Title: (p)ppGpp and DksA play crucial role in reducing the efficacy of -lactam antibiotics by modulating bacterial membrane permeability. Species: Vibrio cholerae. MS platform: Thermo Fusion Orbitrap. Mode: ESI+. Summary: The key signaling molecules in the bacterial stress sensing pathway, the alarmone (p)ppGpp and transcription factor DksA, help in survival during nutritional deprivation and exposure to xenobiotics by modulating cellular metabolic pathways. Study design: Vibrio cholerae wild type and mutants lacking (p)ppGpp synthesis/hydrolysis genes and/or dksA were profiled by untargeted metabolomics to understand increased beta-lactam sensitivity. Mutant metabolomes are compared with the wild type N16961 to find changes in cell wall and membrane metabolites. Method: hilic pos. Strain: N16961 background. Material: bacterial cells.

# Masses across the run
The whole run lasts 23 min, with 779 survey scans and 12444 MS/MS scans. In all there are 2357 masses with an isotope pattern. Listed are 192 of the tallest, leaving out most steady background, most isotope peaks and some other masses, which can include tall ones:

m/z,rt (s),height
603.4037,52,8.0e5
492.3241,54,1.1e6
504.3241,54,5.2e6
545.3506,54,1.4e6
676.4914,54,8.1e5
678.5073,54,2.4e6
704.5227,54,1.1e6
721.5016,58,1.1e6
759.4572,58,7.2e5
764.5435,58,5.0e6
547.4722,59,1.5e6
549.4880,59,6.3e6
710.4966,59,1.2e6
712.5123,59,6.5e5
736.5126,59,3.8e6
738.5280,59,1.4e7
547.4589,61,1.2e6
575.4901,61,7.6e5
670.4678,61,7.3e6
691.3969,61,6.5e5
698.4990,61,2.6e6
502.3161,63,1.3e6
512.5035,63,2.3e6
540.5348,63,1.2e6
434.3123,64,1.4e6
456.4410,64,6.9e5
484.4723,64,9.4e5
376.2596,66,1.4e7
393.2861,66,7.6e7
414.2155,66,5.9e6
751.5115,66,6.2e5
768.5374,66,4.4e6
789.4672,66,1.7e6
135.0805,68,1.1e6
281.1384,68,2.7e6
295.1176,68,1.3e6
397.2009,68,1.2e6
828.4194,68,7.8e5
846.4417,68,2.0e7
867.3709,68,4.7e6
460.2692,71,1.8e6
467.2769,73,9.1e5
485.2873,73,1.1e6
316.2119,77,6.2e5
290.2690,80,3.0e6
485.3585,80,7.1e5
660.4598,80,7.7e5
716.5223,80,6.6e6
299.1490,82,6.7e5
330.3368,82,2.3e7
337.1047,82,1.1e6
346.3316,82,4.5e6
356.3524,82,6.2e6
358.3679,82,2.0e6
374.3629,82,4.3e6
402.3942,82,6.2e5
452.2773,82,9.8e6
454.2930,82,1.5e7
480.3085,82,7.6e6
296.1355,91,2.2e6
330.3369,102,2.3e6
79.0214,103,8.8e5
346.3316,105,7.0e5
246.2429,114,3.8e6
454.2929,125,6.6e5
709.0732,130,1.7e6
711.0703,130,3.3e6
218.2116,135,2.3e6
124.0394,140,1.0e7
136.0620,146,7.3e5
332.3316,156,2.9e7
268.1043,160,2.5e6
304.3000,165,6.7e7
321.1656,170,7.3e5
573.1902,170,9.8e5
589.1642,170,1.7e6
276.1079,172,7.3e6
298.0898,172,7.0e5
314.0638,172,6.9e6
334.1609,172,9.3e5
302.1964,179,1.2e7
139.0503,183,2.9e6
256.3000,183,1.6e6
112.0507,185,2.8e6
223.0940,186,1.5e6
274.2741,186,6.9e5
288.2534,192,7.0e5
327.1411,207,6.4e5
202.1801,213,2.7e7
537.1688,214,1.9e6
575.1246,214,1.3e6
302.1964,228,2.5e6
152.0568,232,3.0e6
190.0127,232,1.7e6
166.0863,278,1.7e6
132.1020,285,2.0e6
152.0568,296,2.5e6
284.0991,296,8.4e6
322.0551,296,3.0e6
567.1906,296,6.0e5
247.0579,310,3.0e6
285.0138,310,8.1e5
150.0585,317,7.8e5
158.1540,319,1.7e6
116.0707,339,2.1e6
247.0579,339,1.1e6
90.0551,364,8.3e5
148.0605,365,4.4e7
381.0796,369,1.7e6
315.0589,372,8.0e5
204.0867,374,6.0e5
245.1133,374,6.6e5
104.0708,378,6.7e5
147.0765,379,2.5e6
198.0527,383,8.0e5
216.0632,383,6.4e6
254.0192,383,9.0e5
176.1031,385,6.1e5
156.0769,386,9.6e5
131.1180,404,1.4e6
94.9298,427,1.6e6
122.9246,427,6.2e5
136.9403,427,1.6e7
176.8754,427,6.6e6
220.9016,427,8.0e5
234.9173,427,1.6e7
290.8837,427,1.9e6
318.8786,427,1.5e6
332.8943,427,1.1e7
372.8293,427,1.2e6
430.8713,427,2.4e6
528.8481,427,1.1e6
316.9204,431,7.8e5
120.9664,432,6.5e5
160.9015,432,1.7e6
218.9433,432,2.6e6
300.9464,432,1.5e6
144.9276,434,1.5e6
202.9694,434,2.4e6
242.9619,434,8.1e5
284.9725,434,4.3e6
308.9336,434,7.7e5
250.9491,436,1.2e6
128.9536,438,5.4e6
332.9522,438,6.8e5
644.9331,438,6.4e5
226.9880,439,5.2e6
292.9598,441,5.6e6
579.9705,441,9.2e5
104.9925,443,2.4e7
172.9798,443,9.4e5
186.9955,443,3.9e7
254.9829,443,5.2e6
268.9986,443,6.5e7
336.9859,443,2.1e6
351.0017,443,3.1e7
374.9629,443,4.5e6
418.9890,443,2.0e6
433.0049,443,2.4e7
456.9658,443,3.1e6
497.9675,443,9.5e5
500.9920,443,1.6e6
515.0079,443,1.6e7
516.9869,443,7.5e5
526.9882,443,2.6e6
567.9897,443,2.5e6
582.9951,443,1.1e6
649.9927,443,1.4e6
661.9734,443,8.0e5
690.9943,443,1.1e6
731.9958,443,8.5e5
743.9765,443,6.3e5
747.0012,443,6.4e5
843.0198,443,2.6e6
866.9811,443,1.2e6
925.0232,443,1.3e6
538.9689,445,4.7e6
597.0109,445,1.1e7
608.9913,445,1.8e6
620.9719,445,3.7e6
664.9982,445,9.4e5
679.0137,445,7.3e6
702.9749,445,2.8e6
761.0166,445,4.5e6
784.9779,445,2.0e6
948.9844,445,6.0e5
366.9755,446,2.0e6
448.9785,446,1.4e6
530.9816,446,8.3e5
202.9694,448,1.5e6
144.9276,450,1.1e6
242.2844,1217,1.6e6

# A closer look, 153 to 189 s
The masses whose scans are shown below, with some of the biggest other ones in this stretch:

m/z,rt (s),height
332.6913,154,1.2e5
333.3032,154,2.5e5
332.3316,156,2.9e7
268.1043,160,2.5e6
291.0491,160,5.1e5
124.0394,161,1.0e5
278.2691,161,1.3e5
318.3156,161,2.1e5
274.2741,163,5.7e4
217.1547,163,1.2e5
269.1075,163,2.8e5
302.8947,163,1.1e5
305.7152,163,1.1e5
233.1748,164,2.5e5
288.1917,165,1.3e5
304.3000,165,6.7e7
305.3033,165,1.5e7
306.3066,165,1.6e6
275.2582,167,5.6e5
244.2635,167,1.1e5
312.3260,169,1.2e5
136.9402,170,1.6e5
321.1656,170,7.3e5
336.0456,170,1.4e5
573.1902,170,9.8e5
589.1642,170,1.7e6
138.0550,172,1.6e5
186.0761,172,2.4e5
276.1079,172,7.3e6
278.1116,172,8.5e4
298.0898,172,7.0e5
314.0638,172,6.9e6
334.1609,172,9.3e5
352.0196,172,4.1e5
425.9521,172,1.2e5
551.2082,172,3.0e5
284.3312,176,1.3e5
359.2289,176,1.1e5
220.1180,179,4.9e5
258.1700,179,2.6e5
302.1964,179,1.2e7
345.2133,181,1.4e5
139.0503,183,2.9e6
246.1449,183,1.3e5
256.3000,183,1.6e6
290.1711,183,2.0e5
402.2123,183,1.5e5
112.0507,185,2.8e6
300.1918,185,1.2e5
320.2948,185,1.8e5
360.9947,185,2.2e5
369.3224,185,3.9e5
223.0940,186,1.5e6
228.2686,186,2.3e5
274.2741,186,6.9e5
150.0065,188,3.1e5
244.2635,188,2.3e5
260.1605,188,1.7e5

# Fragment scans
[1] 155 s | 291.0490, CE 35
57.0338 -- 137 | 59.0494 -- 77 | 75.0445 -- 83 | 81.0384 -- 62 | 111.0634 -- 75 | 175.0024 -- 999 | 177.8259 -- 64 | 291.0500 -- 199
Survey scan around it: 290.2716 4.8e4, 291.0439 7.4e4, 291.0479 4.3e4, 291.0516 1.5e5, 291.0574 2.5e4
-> Candidate ion formulas, none certain: C8H12N4O6P+, score 0.79. Top candidate: [M+H]+ of C8H11N4O6P. Assuming C8H12N4O6P+: assigned product ions: 75.0445 C3H7O2+, 59.0494 C3H7O+, 57.0338 C3H5O+. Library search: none. The spectrum may be mixed.

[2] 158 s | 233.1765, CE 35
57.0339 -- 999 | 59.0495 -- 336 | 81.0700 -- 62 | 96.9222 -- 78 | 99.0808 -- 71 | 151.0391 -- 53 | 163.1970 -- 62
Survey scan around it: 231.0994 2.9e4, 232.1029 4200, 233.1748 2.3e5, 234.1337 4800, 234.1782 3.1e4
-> No confident formula. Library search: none.

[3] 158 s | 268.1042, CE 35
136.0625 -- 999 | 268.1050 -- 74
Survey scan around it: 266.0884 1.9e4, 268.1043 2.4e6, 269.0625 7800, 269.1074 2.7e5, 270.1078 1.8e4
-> [M+H]+ of C10H13N5O4, probably Adenosine, Nc1ncnc2c1ncn2C1OC(CO)C(O)C1O. A better scan would help confirm this. Estimated probability 0.73.
Annotated peaks:
136.0625 = C5H6N5+ protonated adenine
268.1050 = C10H14N5O4+ precursor
Ranked candidates for C10H13N5O4 [M+H]+:
Adenosine, Nc1ncnc2c1ncn2C1OC(CO)C(O)C1O 0.73
not listed 0.27

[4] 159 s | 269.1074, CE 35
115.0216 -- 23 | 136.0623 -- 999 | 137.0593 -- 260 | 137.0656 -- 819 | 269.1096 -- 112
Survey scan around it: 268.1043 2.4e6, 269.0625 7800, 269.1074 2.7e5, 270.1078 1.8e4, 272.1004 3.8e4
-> [M+H]+ of C10H13N5O4, probably Adenosine, Nc1ncnc2c1ncn2C1OC(CO)C(O)C1O. The selected precursor is its M+1 isotope peak. Estimated probability 0.73.

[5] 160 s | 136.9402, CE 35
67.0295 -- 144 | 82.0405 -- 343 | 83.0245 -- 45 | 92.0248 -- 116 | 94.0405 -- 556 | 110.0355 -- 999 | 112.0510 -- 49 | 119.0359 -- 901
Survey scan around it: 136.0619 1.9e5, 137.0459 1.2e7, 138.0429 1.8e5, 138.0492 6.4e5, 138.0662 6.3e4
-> No confident formula. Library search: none. The spectrum may be mixed.

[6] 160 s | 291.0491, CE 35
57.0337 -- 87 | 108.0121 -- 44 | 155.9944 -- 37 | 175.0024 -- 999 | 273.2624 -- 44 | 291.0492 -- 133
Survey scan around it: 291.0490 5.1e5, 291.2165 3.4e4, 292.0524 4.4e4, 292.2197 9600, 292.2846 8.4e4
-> Candidate ion formulas, none certain: C8H12N4O6P+, score 0.59. Top candidate: [M+H]+ of C8H11N4O6P. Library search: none.

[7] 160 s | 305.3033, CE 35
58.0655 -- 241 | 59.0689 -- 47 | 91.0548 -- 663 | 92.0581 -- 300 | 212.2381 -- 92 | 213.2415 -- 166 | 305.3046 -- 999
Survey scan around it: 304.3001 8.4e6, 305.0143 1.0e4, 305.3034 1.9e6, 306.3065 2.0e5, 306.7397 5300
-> Benzododecinium, CCCCCCCCCCCC[N+](C)(C)Cc1ccccc1 or a close isomer (C21H38N, [M]+). The selected precursor is its M+1 isotope peak. Estimated probability 0.90.

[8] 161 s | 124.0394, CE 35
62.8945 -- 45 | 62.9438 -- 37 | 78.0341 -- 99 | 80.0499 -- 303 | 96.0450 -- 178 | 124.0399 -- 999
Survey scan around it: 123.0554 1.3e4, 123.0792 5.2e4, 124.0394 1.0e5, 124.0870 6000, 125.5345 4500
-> Tentatively nicotinic acid, O=C(O)c1cccnc1 (C6H5NO2, [M+H]+). Estimated probability 0.51.
Annotated peaks:
78.0341 = C5H4N+ loss of CH2O2
80.0499 = C5H6N+ loss of CO2
96.0450 = C5H6NO+ loss of CO
124.0399 = C6H6NO2+ precursor
Ranked candidates for C6H5NO2 [M+H]+:
nicotinic acid, O=C(O)c1cccnc1 0.51
Isonicotinic acid, O=C(O)c1ccncc1 0.16
not listed 0.33

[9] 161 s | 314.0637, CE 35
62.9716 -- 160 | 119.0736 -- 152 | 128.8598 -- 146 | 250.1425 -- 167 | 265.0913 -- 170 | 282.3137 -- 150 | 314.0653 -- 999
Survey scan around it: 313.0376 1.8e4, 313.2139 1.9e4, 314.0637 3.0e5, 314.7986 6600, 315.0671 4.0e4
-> Ion formula C11H17KNO7+; adduct and structure open. Another ion of the same compound would help confirm this.

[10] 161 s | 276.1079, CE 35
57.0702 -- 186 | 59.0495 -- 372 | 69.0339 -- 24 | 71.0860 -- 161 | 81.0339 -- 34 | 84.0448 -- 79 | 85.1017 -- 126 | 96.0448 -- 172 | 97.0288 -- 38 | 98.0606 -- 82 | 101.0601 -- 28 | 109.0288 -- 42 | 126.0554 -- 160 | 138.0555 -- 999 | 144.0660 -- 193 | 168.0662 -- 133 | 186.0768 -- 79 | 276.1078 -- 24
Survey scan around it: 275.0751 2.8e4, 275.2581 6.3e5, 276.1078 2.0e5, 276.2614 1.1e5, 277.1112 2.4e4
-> Appears at about the same time as scan 9, and together they fit one molecule, C11H17NO7, as [M+K]+ there and [M+H]+ here. Without that clue: [M+H-H2O]+ of C11H19NO8, probably N-Acetylmuramic Acid, CC(=O)NC1C(O)OC(CO)C(O)C1OC(C)C(=O)O. Estimated probability 0.80.
Annotated peaks:
57.0702 = C4H9+
59.0495 = C3H7O+
71.0860 = C5H11+
84.0448 = C4H6NO+
85.1017 = C6H13+
96.0448 = C5H6NO+
98.0606 = C5H8NO+
109.0288 = C6H5O2+
126.0554 = C6H8NO2+
138.0555 = C7H8NO2+
144.0660 = C6H10NO3+
168.0662 = C8H10NO3+
186.0768 = C8H12NO4+ loss of C3H6O3
276.1078 = C11H18NO7+ precursor
Ranked candidates:
N-Acetylmuramic Acid, CC(=O)NC1C(O)OC(CO)C(O)C1OC(C)C(=O)O as [M+H-H2O]+ 0.87
CC(=O)NC1C2COC(O2)C(O)C1OC(C)C(=O)O as [M+H]+ 0.03
not listed 0.10

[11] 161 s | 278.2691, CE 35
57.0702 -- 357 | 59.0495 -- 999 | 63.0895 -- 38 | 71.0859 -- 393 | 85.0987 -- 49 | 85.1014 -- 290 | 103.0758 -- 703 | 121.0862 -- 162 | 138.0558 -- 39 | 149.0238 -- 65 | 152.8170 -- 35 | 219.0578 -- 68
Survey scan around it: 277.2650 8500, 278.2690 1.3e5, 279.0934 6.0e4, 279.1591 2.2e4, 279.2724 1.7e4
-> Tentatively 1-[2-(2-methoxyethoxy)ethoxy]decane, CCCCCCCCCCOCCOCCOC or a related isomer (C15H32O3, [M+NH4]+). Estimated probability 0.51.
Annotated peaks:
57.0702 = C4H9+
59.0495 = C3H7O+
71.0859 = C5H11+
85.1014 = C6H13+
103.0758 = C5H11O2+
121.0862 = C5H13O3+

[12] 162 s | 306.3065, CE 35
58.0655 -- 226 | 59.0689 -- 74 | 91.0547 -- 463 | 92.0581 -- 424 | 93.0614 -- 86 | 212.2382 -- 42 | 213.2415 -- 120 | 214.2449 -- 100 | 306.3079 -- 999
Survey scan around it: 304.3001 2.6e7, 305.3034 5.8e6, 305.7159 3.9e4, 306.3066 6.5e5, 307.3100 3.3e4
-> No confident formula. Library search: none.

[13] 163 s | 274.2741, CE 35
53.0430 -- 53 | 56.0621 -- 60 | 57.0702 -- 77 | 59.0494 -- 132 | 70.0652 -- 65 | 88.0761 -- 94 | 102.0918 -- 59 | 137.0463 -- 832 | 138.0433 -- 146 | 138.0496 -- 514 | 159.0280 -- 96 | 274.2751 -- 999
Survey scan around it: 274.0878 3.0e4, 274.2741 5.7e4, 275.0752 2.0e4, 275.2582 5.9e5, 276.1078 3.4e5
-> Tentative composition C16H36NO2+.

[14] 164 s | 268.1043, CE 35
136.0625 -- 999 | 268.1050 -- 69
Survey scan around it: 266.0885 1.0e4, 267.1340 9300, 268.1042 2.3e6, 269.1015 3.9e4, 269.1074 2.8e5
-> [M+H]+ of C10H13N5O4, probably Adenosine, Nc1ncnc2c1ncn2C1OC(CO)C(O)C1O. A better scan would help confirm this. Estimated probability 0.73.
Annotated peaks:
136.0625 = C5H6N5+ protonated adenine
268.1050 = C10H14N5O4+ precursor
Ranked candidates for C10H13N5O4 [M+H]+:
Adenosine, Nc1ncnc2c1ncn2C1OC(CO)C(O)C1O 0.73
not listed 0.27

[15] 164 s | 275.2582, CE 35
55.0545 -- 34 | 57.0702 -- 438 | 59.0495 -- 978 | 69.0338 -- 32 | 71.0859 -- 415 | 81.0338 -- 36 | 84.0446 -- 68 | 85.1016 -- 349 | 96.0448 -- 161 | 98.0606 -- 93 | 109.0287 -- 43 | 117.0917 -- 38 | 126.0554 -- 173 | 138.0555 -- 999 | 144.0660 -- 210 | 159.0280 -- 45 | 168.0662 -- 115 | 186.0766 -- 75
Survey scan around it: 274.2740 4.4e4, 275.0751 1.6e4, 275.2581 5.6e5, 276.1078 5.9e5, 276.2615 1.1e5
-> Ion C16H35O3+, likely [M+H]+ of C16H34O3; structure open. Estimated probability 0.72.
Annotated peaks:
57.0702 = C4H9+
59.0495 = C3H7O+
71.0859 = C5H11+
85.1016 = C6H13+
Ranked candidates for C16H34O3 [M+H]+:
1-(1-decoxypropan-2-yloxy)propan-2-ol, CCCCCCCCCCOCC(C)OCC(C)O 0.34
2-(2-decoxypropoxy)propan-1-ol, CCCCCCCCCCOC(C)COC(C)CO 0.06
not listed 0.60

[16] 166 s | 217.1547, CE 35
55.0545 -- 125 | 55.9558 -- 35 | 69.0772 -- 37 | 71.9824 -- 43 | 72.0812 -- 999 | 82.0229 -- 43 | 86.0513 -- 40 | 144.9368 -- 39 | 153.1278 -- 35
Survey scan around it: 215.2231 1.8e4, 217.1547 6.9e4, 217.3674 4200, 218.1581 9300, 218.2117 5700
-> Tentatively Valylvaline, CC(C)C(N)C(=O)NC(C(=O)O)C(C)C or a related isomer (C10H20N2O3, [M+H]+). Estimated probability 0.57.
Annotated peaks:
55.0545 = C4H7+
72.0812 = C4H10N+

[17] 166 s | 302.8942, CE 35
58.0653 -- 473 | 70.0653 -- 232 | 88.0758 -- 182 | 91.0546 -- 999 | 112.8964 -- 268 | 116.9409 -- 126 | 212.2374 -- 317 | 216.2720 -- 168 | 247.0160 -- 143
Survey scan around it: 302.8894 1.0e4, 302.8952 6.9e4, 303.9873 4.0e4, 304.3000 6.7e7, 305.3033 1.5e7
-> No confident formula. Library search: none.

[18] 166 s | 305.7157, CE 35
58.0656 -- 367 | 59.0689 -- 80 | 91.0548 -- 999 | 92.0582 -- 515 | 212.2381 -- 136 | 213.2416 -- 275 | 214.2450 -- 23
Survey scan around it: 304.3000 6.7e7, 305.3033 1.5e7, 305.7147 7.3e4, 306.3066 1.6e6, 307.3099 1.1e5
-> No confident formula. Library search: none. The spectrum may be mixed.

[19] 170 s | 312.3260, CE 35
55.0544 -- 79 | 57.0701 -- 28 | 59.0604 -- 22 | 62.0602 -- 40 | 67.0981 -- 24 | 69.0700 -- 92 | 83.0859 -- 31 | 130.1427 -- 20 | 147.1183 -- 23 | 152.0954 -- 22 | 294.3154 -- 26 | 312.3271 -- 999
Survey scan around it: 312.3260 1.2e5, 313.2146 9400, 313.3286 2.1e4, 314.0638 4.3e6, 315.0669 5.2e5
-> Ion C20H42NO+, likely [M+H]+ of C20H41NO; structure open. Estimated probability 0.81.
Annotated peaks:
55.0544 = C4H7+
57.0701 = C4H9+
62.0602 = C2H8NO+
69.0700 = C5H9+
83.0859 = C6H11+
312.3271 = C20H42NO+ precursor
Ranked candidates for C20H41NO [M+H]+:
2-[[(Z)-octadec-9-enyl]amino]ethanol, CCCCCCCCC=CCCCCCCCCNCCO 0.46
not listed 0.54

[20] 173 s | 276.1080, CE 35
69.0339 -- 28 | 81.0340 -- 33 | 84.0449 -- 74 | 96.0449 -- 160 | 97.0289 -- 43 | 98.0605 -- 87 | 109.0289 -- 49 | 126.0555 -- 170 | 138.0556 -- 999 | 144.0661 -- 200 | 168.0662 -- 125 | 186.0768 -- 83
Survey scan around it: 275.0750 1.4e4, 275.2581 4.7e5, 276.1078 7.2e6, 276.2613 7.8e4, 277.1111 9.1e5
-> Comes out with scan 9, and together they fit one molecule, C11H17NO7, as [M+K]+ there and [M+H]+ here. The ion is then C11H18NO7+.
Annotated peaks:
84.0449 = C4H6NO+
96.0449 = C5H6NO+
97.0289 = C5H5O2+
98.0605 = C5H8NO+
109.0289 = C6H5O2+
126.0555 = C6H8NO2+
138.0556 = C7H8NO2+
144.0661 = C6H10NO3+
168.0662 = C8H10NO3+
186.0768 = C8H12NO4+ loss of C3H6O3

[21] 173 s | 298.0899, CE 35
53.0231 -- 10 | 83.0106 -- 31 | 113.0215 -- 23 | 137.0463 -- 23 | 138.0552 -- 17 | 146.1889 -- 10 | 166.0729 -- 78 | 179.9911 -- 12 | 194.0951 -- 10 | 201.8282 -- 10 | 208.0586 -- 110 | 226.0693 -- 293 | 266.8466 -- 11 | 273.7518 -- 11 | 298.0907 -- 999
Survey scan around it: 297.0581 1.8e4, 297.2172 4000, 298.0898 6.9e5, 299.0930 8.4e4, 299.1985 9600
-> Comes out with scan 9, and together they fit one molecule, C11H17NO7, as [M+K]+ there and [M+Na]+ here. The ion is then C11H17NNaO7+.
Annotated peaks:
83.0106 = C2H4NaO2+
113.0215 = C3H6NaO3+
138.0552 = C7H8NO2+
208.0586 = C8H11NNaO4+ loss of C3H6O3
226.0693 = C8H13NNaO5+ loss of C3H4O2
298.0907 = C11H17NNaO7+ precursor
Ranked candidates for C11H17NO7 [M+Na]+:
CC(O)=NC1C2OCC(O2)C(O)C1OC(C)C(=O)O 0.45
CC(=O)NC1C2COC(O2)C(O)C1OC(C)C(=O)O 0.09
not listed 0.46

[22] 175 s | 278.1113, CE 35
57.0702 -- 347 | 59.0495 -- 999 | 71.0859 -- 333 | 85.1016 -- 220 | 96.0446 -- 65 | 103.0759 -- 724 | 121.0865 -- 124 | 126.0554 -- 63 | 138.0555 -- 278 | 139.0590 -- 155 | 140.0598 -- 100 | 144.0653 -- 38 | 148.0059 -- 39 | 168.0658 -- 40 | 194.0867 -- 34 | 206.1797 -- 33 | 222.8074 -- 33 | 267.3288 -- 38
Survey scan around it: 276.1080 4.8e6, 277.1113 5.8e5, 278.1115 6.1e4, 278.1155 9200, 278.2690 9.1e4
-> No confident formula. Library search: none. The spectrum may be mixed.

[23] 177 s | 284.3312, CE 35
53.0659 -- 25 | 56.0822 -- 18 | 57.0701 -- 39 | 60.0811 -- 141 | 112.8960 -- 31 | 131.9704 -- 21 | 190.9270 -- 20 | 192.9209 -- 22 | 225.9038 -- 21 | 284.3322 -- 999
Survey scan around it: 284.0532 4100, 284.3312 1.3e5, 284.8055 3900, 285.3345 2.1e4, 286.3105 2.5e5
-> Ion formula C19H42N+; adduct and structure open. Estimated probability 0.99. Class: Organonitrogen compounds.
Annotated peaks:
57.0701 = C4H9+
60.0811 = C3H10N+
284.3322 = C19H42N+ precursor

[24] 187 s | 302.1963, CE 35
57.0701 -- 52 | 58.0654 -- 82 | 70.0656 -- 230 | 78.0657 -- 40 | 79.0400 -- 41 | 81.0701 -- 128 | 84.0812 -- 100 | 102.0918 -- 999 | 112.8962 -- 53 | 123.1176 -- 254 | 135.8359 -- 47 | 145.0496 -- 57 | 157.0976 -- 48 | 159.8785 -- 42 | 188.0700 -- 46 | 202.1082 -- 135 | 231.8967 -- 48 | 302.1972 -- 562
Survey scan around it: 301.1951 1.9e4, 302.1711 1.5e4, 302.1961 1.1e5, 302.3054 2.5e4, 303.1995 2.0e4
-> Ion C15H28NO5+, likely [M+H]+ of C15H27NO5; structure open. Estimated probability 0.94.
Annotated peaks:
57.0701 = C4H9+
58.0654 = C3H8N+
70.0656 = C4H8N+
79.0400 = C2H7O3+
81.0701 = C6H9+
84.0812 = C5H10N+
102.0918 = C5H12NO+
123.1176 = C9H15+
145.0496 = C6H9O4+
202.1082 = C9H16NO4+
302.1972 = C15H28NO5+ precursor

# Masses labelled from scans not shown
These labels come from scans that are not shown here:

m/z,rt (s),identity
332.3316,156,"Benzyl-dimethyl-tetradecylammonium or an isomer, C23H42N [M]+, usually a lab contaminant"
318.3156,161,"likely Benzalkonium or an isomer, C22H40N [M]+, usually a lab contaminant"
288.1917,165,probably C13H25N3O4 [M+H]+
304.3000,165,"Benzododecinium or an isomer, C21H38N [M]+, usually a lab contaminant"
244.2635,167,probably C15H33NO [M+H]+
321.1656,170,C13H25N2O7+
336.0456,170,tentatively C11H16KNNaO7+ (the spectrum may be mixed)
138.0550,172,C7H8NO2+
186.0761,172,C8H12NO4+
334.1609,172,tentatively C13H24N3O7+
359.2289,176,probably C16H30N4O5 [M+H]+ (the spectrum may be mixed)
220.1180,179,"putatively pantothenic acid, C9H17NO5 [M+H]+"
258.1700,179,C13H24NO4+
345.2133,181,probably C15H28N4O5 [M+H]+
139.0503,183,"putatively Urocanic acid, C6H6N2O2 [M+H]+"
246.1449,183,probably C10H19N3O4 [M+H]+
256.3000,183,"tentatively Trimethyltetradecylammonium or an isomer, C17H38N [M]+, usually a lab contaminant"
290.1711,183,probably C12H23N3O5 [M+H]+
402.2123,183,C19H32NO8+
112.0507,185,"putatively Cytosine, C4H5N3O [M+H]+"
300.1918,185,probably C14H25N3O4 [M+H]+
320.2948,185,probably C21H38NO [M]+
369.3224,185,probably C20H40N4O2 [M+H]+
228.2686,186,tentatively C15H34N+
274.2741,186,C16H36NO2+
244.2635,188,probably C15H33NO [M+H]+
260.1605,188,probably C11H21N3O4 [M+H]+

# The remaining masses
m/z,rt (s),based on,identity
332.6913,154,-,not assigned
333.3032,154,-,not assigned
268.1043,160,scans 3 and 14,"likely Adenosine, C10H13N5O4 [M+H]+"
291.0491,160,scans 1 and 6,not assigned
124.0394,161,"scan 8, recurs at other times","tentatively nicotinic acid, C6H5NO2 [M+H]+ (perhaps background, or a peak's tail)"
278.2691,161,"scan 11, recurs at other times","tentatively 1-[2-(2-methoxyethoxy)ethoxy]decane or an isomer, C15H32O3 [M+NH4]+, usually a lab contaminant (perhaps background, or a peak's tail)"
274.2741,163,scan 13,tentatively C16H36NO2+
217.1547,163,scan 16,"tentatively Valylvaline or an isomer, C10H20N2O3 [M+H]+"
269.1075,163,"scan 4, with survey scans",probably an isotope peak of 268.1043
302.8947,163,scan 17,not assigned
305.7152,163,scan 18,not assigned
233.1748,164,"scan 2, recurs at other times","not assigned (perhaps background, or a peak's tail)"
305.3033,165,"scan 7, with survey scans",probably an isotope peak of 304.3000
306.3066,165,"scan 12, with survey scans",probably an isotope peak of 304.3000
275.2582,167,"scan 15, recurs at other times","probably C16H34O3 [M+H]+ (perhaps background, or a peak's tail)"
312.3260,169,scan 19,probably C20H41NO [M+H]+
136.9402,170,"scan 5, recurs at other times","not assigned (perhaps background, or a peak's tail)"
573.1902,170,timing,probably [2M+Na]+ of the molecule that gives 298.0898 (C11H17NO7)
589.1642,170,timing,probably [2M+K]+ of the molecule that gives 298.0898 (C11H17NO7)
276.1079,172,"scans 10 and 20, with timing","likely N-Acetylmuramic Acid, C11H19NO8 [M+H-H2O]+, though it may just be [M+H]+ of the molecule that gives 298.0898 (C11H17NO7)"
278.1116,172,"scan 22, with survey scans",probably an isotope peak of 276.1079
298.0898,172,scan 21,probably C11H17NO7 [M+Na]+
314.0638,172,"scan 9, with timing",probably [M+K]+ of the molecule that gives 298.0898 (C11H17NO7)
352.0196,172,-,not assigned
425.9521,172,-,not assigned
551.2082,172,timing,probably [2M+H]+ of the molecule that gives 298.0898 (C11H17NO7)
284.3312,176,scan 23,C19H42N+
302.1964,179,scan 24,probably C15H27NO5 [M+H]+
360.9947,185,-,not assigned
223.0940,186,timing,probably [2M+H]+ of the molecule that gives 112.0507 (putatively Cytosine)
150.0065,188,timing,probably [M+K]+ of the molecule that gives 112.0507 (putatively Cytosine)

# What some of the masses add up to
- At 172 s, 5 masses probably come from one molecule, C11H17NO7: 298.0898 [M+Na]+, 314.0638 [M+K]+, 551.2082 [2M+H]+, 573.1902 [2M+Na]+ and 589.1642 [2M+K]+.
- At 185 s, 3 masses probably come from one molecule, putatively Cytosine (C4H5N3O): 112.0507 [M+H]+, 150.0065 [M+K]+ and 223.0940 [2M+H]+.